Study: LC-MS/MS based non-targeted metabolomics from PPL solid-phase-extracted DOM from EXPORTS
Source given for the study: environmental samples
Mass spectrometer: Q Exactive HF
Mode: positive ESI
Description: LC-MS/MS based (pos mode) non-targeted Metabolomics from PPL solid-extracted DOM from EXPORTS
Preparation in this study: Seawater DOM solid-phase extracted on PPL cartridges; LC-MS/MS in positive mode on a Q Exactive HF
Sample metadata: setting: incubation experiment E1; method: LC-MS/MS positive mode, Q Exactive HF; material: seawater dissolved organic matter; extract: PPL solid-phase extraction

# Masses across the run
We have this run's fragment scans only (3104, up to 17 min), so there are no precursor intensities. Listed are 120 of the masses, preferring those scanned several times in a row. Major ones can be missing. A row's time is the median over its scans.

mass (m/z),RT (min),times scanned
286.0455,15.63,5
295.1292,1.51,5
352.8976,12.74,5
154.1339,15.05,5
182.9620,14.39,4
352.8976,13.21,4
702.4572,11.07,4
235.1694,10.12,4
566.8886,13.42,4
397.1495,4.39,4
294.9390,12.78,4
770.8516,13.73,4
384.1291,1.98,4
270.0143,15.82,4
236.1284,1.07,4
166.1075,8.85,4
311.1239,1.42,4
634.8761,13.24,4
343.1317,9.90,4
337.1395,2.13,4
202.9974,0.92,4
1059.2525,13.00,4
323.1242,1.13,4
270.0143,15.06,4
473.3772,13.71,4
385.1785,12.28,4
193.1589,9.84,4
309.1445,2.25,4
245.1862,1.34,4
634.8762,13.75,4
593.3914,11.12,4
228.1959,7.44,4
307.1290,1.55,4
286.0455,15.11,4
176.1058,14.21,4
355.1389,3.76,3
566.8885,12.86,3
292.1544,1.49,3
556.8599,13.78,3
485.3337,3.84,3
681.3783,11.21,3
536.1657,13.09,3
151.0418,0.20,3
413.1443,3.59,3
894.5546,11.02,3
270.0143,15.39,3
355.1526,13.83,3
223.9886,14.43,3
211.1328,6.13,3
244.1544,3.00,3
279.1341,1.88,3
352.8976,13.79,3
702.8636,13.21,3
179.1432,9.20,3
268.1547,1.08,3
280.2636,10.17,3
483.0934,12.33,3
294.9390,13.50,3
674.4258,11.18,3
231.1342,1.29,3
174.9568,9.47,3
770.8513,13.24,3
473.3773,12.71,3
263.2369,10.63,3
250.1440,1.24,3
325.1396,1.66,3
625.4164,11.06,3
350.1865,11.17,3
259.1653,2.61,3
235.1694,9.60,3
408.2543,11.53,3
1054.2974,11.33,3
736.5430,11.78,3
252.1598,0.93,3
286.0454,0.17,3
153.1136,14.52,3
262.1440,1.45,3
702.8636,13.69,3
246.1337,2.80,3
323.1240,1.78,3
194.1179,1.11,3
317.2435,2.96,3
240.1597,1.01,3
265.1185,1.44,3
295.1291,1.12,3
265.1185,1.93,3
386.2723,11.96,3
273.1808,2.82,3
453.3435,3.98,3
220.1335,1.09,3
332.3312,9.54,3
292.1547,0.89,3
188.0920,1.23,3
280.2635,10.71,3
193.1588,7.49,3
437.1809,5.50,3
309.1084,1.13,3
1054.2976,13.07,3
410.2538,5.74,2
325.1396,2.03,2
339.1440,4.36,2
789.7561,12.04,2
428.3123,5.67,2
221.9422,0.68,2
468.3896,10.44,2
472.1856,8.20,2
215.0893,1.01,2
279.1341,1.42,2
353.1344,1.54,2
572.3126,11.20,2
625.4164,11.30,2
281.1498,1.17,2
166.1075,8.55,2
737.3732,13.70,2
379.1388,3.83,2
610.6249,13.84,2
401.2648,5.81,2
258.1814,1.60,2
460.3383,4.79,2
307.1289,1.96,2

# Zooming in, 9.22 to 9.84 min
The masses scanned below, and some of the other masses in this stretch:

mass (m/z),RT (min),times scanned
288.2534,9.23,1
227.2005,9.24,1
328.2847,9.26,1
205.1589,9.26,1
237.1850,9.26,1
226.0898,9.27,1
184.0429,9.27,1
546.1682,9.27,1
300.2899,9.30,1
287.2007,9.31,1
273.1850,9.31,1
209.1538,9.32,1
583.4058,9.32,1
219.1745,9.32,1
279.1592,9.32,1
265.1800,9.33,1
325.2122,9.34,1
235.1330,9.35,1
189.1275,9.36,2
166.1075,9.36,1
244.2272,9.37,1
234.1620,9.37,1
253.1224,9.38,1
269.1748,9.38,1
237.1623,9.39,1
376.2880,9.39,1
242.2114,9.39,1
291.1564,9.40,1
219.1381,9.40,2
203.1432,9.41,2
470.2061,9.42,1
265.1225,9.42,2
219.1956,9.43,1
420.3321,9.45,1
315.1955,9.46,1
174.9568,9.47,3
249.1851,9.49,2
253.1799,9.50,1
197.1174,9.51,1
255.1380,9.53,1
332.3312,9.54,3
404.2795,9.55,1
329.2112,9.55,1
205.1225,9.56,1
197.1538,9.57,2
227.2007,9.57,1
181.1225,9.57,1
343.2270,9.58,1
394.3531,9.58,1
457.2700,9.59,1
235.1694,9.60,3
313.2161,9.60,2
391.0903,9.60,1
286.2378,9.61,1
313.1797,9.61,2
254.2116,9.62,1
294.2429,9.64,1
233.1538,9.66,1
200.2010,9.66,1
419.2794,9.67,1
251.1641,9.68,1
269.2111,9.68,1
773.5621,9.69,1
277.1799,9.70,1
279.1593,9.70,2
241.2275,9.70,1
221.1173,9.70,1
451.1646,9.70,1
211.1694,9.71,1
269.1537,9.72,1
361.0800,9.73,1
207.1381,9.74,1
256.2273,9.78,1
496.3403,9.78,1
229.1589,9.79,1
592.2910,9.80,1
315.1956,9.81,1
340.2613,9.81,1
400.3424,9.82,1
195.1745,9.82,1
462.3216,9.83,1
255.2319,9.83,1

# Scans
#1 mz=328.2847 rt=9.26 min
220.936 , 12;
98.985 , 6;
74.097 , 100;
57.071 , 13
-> Best ion formula, uncertain: C19H38NO3+. Another ion of the same compound would help confirm this.
Annotated peaks:
- 74.097 C4H12N+
- 57.071 C4H9+

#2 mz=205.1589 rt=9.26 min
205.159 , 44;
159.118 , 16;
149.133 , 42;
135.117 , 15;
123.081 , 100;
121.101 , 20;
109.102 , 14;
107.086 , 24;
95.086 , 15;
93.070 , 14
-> The ion is C14H21O+.
Annotated peaks:
- 205.159 precursor
- 159.118 C12H15+ (loss of C2H6O)
- 149.133 C11H17+ (loss of C3H4O)
- 135.117 C10H15+ (loss of C4H6O)
- 123.081 C8H11O+ (loss of C6H10)
- 121.101 C9H13+ (loss of C5H8O)
- 109.102 C8H13+ (loss of C6H8O)
- 107.086 C8H11+ (loss of C6H10O)
- 95.086 C7H11+
- 93.070 C7H9+

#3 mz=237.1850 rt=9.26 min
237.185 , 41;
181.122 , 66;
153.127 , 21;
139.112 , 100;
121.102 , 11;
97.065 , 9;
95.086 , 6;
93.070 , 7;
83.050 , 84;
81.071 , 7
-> The ion is C15H25O2+.
Annotated peaks:
- 237.185 precursor
- 181.122 C11H17O2+ (loss of C4H8)
- 153.127 C10H17O+ (loss of C5H8O)
- 139.112 C9H15O+ (loss of C6H10O)
- 121.102 C9H13+
- 97.065 C6H9O+
- 95.086 C7H11+
- 93.070 C7H9+
- 83.050 C5H7O+
- 81.071 C6H9+

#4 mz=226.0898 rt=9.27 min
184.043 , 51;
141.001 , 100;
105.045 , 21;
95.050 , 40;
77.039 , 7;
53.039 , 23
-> Ion C11H16NO2S+, likely [M+H]+ of C11H15NO2S; structure open. Likely class: Benzene and substituted derivatives.
Chance of each structure for C11H15NO2S [M+H]+:
- N-pent-4-en-2-ylbenzenesulfonamide, C=CCC(C)NS(=O)(=O)c1ccccc1: 0.19
- none of these: 0.81
Annotated peaks:
- 184.043 C8H10NO2S+ (loss of C3H6)
- 141.001 C6H5O2S+ (loss of C5H11N)
- 95.050 C6H7O+
- 77.039 C6H5+
- 53.039 C4H5+

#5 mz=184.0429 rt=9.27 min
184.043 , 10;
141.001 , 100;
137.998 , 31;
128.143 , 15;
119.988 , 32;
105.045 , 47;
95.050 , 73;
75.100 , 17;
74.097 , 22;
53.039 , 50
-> The ion is C8H10NO2S+. Likely class: Benzene and substituted derivatives.
Annotated peaks:
- 184.043 precursor
- 141.001 C6H5O2S+ (loss of C2H5N)
- 95.050 C6H7O+ (loss of C2H3NOS)
- 53.039 C4H5+

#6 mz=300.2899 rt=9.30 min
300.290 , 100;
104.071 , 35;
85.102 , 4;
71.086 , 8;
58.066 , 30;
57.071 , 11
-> The ion is C18H38NO2+.
Chance of each structure:
- laurcetium, CCCCCCCCCCCC[N+](C)(C)CC(=O)OCC as [M]+: 0.06
- carboxymethyl-dimethyl-tetradecylazanium, CCCCCCCCCCCCCC[N+](C)(C)CC(=O)O as [M+H]+: 0.04
- none of these: 0.90
Annotated peaks:
- 300.290 precursor
- 104.071 C4H10NO2+
- 85.102 C6H13+
- 71.086 C5H11+
- 58.066 C3H8N+
- 57.071 C4H9+

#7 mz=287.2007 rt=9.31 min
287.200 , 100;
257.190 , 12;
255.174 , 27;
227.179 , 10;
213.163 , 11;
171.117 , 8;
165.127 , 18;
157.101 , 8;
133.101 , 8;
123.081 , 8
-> The ion is C19H27O2+.
Annotated peaks:
- 287.200 precursor
- 257.190 C18H25O+ (loss of CH2O)
- 255.174 C18H23O+ (loss of CH4O)
- 171.117 C13H15+
- 165.127 C11H17O+
- 157.101 C12H13+
- 133.101 C10H13+
- 123.081 C8H11O+

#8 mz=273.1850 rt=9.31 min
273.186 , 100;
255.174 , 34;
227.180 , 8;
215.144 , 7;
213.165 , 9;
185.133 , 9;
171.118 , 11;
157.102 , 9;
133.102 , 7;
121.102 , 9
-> The ion is C18H25O2+.
Annotated peaks:
- 273.186 precursor
- 255.174 C18H23O+ (loss of H2O)
- 227.180 C17H23+ (loss of CH2O2)
- 215.144 C15H19O+ (loss of C3H6O)
- 213.165 C16H21+ (loss of C2H4O2)
- 185.133 C14H17+ (loss of C4H8O2)
- 171.118 C13H15+
- 157.102 C12H13+
- 133.102 C10H13+
- 121.102 C9H13+

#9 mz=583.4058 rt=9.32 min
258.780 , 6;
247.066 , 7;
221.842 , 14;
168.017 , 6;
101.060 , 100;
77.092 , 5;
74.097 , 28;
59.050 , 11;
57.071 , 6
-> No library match. No formula scored well. Fragments with one fitting formula: 101.060 C5H9O2+, 74.097 C4H12N+.

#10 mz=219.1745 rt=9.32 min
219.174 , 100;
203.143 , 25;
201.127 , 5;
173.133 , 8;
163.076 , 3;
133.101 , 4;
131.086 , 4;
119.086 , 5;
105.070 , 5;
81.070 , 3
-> The ion is C15H23O+.
Annotated peaks:
- 219.174 precursor
- 203.143 C14H19O+ (loss of CH4)
- 173.133 C13H17+ (loss of C2H6O)
- 133.101 C10H13+ (loss of C5H10O)
- 131.086 C10H11+ (loss of C5H12O)
- 119.086 C9H11+
- 105.070 C8H9+
- 81.070 C6H9+

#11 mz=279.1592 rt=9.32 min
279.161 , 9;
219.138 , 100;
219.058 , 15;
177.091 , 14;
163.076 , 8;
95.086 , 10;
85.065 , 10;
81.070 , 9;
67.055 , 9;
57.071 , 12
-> The ion is C16H23O4+.
Annotated peaks:
- 279.161 precursor
- 219.138 C14H19O2+ (loss of C2H4O2)
- 177.091 C11H13O2+
- 163.076 C10H11O2+
- 95.086 C7H11+
- 85.065 C5H9O+
- 81.070 C6H9+
- 67.055 C5H7+
- 57.071 C4H9+

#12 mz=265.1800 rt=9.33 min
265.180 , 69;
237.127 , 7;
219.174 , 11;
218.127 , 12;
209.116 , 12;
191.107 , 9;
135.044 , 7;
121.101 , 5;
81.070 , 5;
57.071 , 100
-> Ion C16H25O3+, likely [M+H]+ of C16H24O3; structure open.
Chance of each structure for C16H24O3 [M+H]+:
- 2-(3,5-ditert-butyl-4-hydroxyphenyl)acetic acid, CC(C)(C)c1cc(CC(=O)O)cc(C(C)(C)C)c1O: 0.16
- 1-(3,5-ditert-butyl-4-hydroxyphenyl)-2-hydroxyethanone, CC(C)(C)c1cc(C(=O)CO)cc(C(C)(C)C)c1O (in silico): 0.03
- none of these: 0.81
Annotated peaks:
- 265.180 precursor
- 219.174 C15H23O+ (loss of CH2O2)
- 191.107 C12H15O2+ (loss of C4H10O)
- 135.044 C8H7O2+
- 121.101 C9H13+
- 81.070 C6H9+
- 57.071 C4H9+

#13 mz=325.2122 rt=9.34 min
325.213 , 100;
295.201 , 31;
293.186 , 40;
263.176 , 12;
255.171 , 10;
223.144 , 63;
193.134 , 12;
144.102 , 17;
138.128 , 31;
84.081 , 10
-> Best ion formula, uncertain: C17H29N2O4+.
Annotated peaks:
- 325.213 precursor
- 293.186 C16H25N2O3+ (loss of CH4O)
- 263.176 C15H23N2O2+ (loss of C2H6O2)
- 255.171 C13H23N2O3+ (loss of C4H6O)
- 223.144 C12H19N2O2+
- 193.134 C11H17N2O+
- 144.102 C7H14NO2+
- 138.128 C9H16N+
- 84.081 C5H10N+

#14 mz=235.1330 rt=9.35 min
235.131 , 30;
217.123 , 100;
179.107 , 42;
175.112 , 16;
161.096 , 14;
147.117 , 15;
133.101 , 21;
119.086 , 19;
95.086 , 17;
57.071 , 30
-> The ion is C14H19O3+.
Annotated peaks:
- 235.131 precursor
- 217.123 C14H17O2+ (loss of H2O)
- 179.107 C11H15O2+ (loss of C3H4O)
- 175.112 C12H15O+ (loss of C2H4O2)
- 161.096 C11H13O+ (loss of C3H6O2)
- 147.117 C11H15+ (loss of C3H4O3)
- 133.101 C10H13+
- 119.086 C9H11+
- 95.086 C7H11+
- 57.071 C4H9+

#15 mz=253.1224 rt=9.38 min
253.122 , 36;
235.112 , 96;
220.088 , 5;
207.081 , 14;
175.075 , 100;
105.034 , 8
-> Ion C17H17O2+, likely [M+H]+ of C17H16O2; structure open.
Annotated peaks:
- 253.122 precursor
- 235.112 C17H15O+ (loss of H2O)
- 207.081 C15H11O+ (loss of C2H6O)
- 175.075 C11H11O2+ (loss of C6H6)
- 105.034 C7H5O+

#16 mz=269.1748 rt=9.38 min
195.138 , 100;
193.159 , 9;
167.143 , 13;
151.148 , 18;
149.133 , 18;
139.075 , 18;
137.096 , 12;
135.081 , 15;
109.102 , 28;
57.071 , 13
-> Ion C15H25O4+, likely [M+H]+ of C15H24O4; structure open.
Annotated peaks:
- 195.138 C12H19O2+ (loss of C3H6O2)
- 193.159 C13H21O+ (loss of C2H4O3)
- 167.143 C11H19O+
- 151.148 C11H19+
- 149.133 C11H17+
- 139.075 C8H11O2+
- 137.096 C9H13O+
- 135.081 C9H11O+
- 109.102 C8H13+
- 57.071 C4H9+

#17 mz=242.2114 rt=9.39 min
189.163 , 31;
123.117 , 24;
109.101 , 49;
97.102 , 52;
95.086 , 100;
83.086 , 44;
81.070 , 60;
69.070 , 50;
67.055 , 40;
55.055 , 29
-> The ion is C14H28NO2+.
Annotated peaks:
- 189.163 C14H21+ (loss of 2 H2O + NH3)
- 123.117 C9H15+
- 109.101 C8H13+
- 97.102 C7H13+
- 95.086 C7H11+
- 83.086 C6H11+
- 81.070 C6H9+
- 69.070 C5H9+
- 67.055 C5H7+
- 55.055 C4H7+

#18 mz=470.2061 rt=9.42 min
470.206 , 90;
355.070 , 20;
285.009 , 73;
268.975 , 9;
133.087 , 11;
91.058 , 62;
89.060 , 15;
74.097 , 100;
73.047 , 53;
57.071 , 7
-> Likely siloxane background ion.

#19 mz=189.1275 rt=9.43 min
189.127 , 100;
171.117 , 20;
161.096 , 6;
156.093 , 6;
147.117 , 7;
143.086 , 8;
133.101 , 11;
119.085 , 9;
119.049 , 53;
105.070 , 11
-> The ion is C13H17O+.
Annotated peaks:
- 189.127 precursor
- 171.117 C13H15+ (loss of H2O)
- 161.096 C11H13O+ (loss of C2H4)
- 156.093 C12H12+•
- 147.117 C11H15+ (loss of C2H2O)
- 143.086 C11H11+ (loss of C2H6O)
- 133.101 C10H13+ (loss of C3H4O)
- 119.085 C9H11+ (loss of C4H6O)
- 119.049 C8H7O+ (loss of C5H10)
- 105.070 C8H9+ (loss of C5H8O)

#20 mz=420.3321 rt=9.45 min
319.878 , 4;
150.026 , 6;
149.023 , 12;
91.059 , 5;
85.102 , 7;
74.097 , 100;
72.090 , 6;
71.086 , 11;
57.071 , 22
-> Best ion formula, uncertain: C22H46NO6+.
Annotated peaks:
- 85.102 C6H13+
- 74.097 C4H12N+
- 71.086 C5H11+
- 57.071 C4H9+

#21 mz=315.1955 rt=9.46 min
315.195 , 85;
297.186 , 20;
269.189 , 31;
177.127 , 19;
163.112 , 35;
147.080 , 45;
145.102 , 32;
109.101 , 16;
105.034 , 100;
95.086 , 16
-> The ion is C20H27O3+.
Annotated peaks:
- 315.195 precursor
- 297.186 C20H25O2+ (loss of H2O)
- 177.127 C12H17O+
- 163.112 C11H15O+
- 147.080 C10H11O+
- 145.102 C11H13+
- 109.101 C8H13+
- 105.034 C7H5O+
- 95.086 C7H11+

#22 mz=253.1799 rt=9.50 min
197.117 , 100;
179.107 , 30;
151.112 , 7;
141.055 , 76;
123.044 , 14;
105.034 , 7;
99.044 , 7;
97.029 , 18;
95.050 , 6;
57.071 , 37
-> Ion C15H25O3+, likely [M+H]+ of C15H24O3; structure open.
Chance of each structure for C15H24O3 [M+H]+:
- 5,7-ditert-butyl-8-oxabicyclo[3.2.1]octane-3,6-dione, CC(C)(C)C1C(=O)C2(C(C)(C)C)CC(=O)CC1O2: 0.09
- CC(C)(C)CC(=O)C=CC=CC(=O)OC(C)(C)C (in silico): 0.04
- none of these: 0.87
Annotated peaks:
- 197.117 C11H17O3+ (loss of C4H8)
- 179.107 C11H15O2+ (loss of C4H10O)
- 151.112 C10H15O+
- 141.055 C7H9O3+
- 123.044 C7H7O2+
- 105.034 C7H5O+
- 99.044 C5H7O2+
- 97.029 C5H5O2+
- 95.050 C6H7O+
- 57.071 C4H9+

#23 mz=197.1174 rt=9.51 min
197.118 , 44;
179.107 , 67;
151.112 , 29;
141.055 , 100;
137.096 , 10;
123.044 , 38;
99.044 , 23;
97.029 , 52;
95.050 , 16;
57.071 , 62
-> The ion is C11H17O3+.
Annotated peaks:
- 197.118 precursor
- 179.107 C11H15O2+ (loss of H2O)
- 151.112 C10H15O+ (loss of CH2O2)
- 141.055 C7H9O3+ (loss of C4H8)
- 137.096 C9H13O+ (loss of C2H4O2)
- 123.044 C7H7O2+ (loss of C4H10O)
- 99.044 C5H7O2+ (loss of C6H10O)
- 97.029 C5H5O2+
- 95.050 C6H7O+
- 57.071 C4H9+

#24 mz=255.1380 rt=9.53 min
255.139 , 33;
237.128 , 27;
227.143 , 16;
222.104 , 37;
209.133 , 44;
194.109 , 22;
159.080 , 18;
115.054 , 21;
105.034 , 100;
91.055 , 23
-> The ion is C17H19O2+.
Annotated peaks:
- 255.139 precursor
- 237.128 C17H17O+ (loss of H2O)
- 227.143 C16H19O+ (loss of CO)
- 222.104 C16H14O+•
- 209.133 C16H17+ (loss of CH2O2)
- 194.109 C15H14+•
- 159.080 C11H11O+ (loss of C6H8O)
- 115.054 C9H7+
- 105.034 C7H5O+
- 91.055 C7H7+

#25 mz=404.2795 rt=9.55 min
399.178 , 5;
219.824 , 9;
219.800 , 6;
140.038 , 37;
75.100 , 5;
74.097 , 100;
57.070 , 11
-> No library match. No formula scored well. Fragments with one fitting formula: 74.097 C4H12N+, 57.070 C4H9+.

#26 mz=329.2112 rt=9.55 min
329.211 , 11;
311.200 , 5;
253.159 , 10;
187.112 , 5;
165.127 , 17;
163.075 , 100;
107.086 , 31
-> The ion is C21H29O3+.
Annotated peaks:
- 329.211 precursor
- 253.159 C18H21O+ (loss of C3H8O2)
- 187.112 C13H15O+
- 165.127 C11H17O+
- 163.075 C10H11O2+
- 107.086 C8H11+

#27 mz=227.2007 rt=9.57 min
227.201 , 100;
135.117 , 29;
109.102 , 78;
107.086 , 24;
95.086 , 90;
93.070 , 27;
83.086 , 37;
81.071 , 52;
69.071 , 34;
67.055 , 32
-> Ion C14H27O2+, likely [M+H]+ of C14H26O2; structure open.
Chance of each structure for C14H26O2 [M+H]+:
- oxacyclopentadecan-8-one, O=C1CCCCCCCOCCCCCC1: 0.06
- 14-hydroxytetradec-9-en-2-one, CC(=O)CCCCCCC=CCCCCO: 0.05
- tetradeca-5,9-diene-1,14-diol, OCCCCC=CCCC=CCCCCO: 0.04
- none of these: 0.85
Annotated peaks:
- 227.201 precursor
- 109.102 C8H13+
- 107.086 C8H11+
- 95.086 C7H11+
- 93.070 C7H9+
- 83.086 C6H11+
- 81.071 C6H9+
- 69.071 C5H9+
- 67.055 C5H7+

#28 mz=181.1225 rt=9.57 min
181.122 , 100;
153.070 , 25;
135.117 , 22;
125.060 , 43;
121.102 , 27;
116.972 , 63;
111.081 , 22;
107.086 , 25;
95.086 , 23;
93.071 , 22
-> Ion C11H17O2+, likely [M+H]+ of C11H16O2; structure open.
Annotated peaks:
- 181.122 precursor
- 135.117 C10H15+ (loss of CH2O2)
- 125.060 C7H9O2+ (loss of C4H8)
- 121.102 C9H13+ (loss of C2H4O2)
- 111.081 C7H11O+ (loss of C4H6O)
- 107.086 C8H11+ (loss of C3H6O2)
- 95.086 C7H11+ (loss of C4H6O2)
- 93.071 C7H9+ (loss of C4H8O2)

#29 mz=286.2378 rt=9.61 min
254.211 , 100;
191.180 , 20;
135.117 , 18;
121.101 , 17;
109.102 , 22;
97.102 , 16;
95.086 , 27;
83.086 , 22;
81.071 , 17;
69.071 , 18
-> Ion C16H32NO3+, likely [M+H]+ of C16H31NO3; structure open.
Annotated peaks:
- 254.211 C15H28NO2+ (loss of CH4O)
- 191.180 C14H23+
- 135.117 C10H15+
- 121.101 C9H13+
- 109.102 C8H13+
- 97.102 C7H13+
- 95.086 C7H11+
- 83.086 C6H11+
- 81.071 C6H9+
- 69.071 C5H9+

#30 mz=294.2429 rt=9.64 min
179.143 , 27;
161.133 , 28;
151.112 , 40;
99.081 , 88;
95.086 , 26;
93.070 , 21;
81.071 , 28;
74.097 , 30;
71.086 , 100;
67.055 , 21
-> The ion is C18H32NO2+.
Annotated peaks:
- 179.143 C12H19O+
- 161.133 C12H17+
- 151.112 C10H15O+
- 99.081 C6H11O+
- 95.086 C7H11+
- 93.070 C7H9+
- 81.071 C6H9+
- 71.086 C5H11+
- 67.055 C5H7+

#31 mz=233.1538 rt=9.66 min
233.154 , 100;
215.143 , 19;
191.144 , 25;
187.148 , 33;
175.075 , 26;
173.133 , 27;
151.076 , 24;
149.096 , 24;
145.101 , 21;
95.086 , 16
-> The ion is C15H21O2+.
Annotated peaks:
- 233.154 precursor
- 191.144 C13H19O+ (loss of C2H2O)
- 187.148 C14H19+ (loss of CH2O2)
- 173.133 C13H17+ (loss of C2H4O2)
- 151.076 C9H11O2+ (loss of C6H10)
- 149.096 C10H13O+ (loss of C5H8O)
- 95.086 C7H11+

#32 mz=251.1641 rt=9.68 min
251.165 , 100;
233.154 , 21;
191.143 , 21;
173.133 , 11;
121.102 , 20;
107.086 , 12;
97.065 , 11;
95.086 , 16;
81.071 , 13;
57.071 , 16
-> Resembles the [M+H-H2O]+ spectrum of 2-(6-hydroxy-6-methyloctyl)-2H-furan-5-one (CCC(C)(O)CCCCCC1C=CC(=O)O1, m/z 209.1536); the precursor differs by +C2H2O. That gives C15H23O3+. The link is tentative.
Annotated peaks:
- 251.165 precursor
- 233.154 C15H21O2+ (loss of H2O)
- 191.143 C13H19O+ (loss of C2H4O2)
- 173.133 C13H17+ (loss of C2H6O3)
- 121.102 C9H13+
- 107.086 C8H11+
- 97.065 C6H9O+
- 95.086 C7H11+
- 81.071 C6H9+
- 57.071 C4H9+

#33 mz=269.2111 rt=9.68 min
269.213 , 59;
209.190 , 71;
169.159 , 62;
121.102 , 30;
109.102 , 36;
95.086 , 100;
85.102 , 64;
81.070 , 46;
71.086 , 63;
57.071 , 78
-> The ion is C16H29O3+.
Annotated peaks:
- 269.213 precursor
- 209.190 C14H25O+ (loss of C2H4O2)
- 169.159 C11H21O+
- 121.102 C9H13+
- 109.102 C8H13+
- 95.086 C7H11+
- 85.102 C6H13+
- 81.070 C6H9+
- 71.086 C5H11+
- 57.071 C4H9+

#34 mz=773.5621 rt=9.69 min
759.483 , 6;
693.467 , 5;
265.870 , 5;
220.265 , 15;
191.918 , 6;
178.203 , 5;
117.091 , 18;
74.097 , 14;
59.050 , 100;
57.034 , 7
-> Best ion formula, uncertain: C39H81O14+. Another ion of the same compound would help confirm this.
Annotated peaks:
- 117.091 C6H13O2+
- 59.050 C3H7O+
- 57.034 C3H5O+

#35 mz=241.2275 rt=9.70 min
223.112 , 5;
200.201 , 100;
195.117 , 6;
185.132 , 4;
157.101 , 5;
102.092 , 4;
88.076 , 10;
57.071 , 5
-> The ion is C14H29N2O+.
Annotated peaks:
- 200.201 C12H26NO+ (loss of C2H3N)
- 102.092 C5H12NO+
- 88.076 C4H10NO+
- 57.071 C4H9+

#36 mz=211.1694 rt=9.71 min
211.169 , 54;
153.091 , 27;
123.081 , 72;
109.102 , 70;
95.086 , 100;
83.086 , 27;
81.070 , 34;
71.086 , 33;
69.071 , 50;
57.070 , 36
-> Ion C13H23O2+, likely [M+H]+ of C13H22O2; structure open.
Annotated peaks:
- 211.169 precursor
- 153.091 C9H13O2+ (loss of C4H10)
- 123.081 C8H11O+ (loss of C5H12O)
- 109.102 C8H13+
- 95.086 C7H11+
- 83.086 C6H11+
- 81.070 C6H9+
- 71.086 C5H11+
- 69.071 C5H9+
- 57.070 C4H9+

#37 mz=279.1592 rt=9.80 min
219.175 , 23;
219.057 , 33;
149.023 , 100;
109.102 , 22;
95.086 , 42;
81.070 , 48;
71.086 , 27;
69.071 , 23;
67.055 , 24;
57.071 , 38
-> [M+H]+ of C16H22O4; a weak lead is Dibutyl phthalate, CCCCOC(=O)c1ccccc1C(=O)OCCCC or something close to it. Likely class: Benzene and substituted derivatives.
Annotated peaks:
- 149.023 C8H5O3+
- 109.102 C8H13+
- 95.086 C7H11+
- 81.070 C6H9+
- 71.086 C5H11+
- 69.071 C5H9+
- 67.055 C5H7+
- 57.071 C4H9+

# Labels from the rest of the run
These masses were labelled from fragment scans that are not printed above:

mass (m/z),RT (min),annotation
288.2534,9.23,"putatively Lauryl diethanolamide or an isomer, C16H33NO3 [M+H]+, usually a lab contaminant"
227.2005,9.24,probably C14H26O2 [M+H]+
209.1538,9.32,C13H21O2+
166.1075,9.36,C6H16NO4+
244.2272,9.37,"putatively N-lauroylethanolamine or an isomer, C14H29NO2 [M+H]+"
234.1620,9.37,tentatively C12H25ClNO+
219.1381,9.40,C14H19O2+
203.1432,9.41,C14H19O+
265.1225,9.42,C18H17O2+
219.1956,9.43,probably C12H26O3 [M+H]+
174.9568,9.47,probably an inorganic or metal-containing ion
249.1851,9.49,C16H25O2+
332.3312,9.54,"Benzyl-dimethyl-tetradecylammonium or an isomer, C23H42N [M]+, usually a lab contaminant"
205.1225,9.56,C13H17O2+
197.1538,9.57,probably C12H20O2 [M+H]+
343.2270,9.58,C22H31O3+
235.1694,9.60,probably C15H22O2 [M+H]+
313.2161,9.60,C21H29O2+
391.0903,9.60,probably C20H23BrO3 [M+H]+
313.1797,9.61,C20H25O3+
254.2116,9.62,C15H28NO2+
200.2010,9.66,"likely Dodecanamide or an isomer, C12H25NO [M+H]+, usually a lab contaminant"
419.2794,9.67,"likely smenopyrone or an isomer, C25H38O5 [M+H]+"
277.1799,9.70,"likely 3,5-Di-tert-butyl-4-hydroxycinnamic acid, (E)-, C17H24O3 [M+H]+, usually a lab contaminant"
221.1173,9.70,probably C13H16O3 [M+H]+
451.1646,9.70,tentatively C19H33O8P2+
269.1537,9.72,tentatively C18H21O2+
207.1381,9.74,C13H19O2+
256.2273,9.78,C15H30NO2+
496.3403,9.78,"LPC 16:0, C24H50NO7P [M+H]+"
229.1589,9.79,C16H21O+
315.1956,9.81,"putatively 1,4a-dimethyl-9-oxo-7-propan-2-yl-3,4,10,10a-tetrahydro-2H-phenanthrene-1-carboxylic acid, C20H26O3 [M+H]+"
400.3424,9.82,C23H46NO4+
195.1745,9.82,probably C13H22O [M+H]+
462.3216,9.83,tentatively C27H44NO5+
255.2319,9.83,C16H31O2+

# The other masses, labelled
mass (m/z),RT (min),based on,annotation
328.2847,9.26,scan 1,tentatively C19H38NO3+
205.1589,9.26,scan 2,C14H21O+
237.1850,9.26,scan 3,C15H25O2+
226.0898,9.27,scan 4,probably C11H15NO2S [M+H]+
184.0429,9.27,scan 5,C8H10NO2S+
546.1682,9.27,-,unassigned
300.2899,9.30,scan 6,C18H38NO2+
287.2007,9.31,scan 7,C19H27O2+
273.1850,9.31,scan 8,C18H25O2+
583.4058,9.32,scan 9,unassigned
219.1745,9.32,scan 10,C15H23O+
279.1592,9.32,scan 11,C16H23O4+
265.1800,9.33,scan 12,probably C16H24O3 [M+H]+
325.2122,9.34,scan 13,tentatively C17H29N2O4+
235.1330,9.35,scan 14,C14H19O3+
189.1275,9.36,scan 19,C13H17O+
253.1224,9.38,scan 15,probably C17H16O2 [M+H]+
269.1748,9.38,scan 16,probably C15H24O4 [M+H]+
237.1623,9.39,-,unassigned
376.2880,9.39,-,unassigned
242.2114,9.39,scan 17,C14H28NO2+
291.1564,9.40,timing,probably [M+Na]+ of the molecule that gives 269.1748 (C15H24O4)
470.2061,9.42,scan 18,probably a siloxane background ion
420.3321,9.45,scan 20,tentatively C22H46NO6+
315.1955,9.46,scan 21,C20H27O3+
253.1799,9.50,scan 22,probably C15H24O3 [M+H]+
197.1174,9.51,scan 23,C11H17O3+
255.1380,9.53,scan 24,C17H19O2+
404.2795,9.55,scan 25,unassigned
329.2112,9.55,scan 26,C21H29O3+
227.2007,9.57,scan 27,probably C14H26O2 [M+H]+
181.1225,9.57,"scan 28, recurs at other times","probably C11H16O2 [M+H]+ (perhaps background, or a peak's tail)"
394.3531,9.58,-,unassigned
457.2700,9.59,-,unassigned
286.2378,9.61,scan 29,probably C16H31NO3 [M+H]+
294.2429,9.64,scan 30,C18H32NO2+
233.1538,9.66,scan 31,C15H21O2+
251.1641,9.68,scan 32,C15H23O3+
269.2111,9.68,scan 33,C16H29O3+
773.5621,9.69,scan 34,tentatively C39H81O14+
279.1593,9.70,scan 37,"tentatively Dibutyl phthalate or an isomer, C16H22O4 [M+H]+, usually a lab contaminant"
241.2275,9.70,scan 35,C14H29N2O+
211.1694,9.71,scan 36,probably C13H22O2 [M+H]+
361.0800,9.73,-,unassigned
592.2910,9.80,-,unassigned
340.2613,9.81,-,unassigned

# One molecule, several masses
- At 9.38 min, 2 masses probably come from one molecule, C15H24O4: 269.1748 [M+H]+ and 291.1564 [M+Na]+.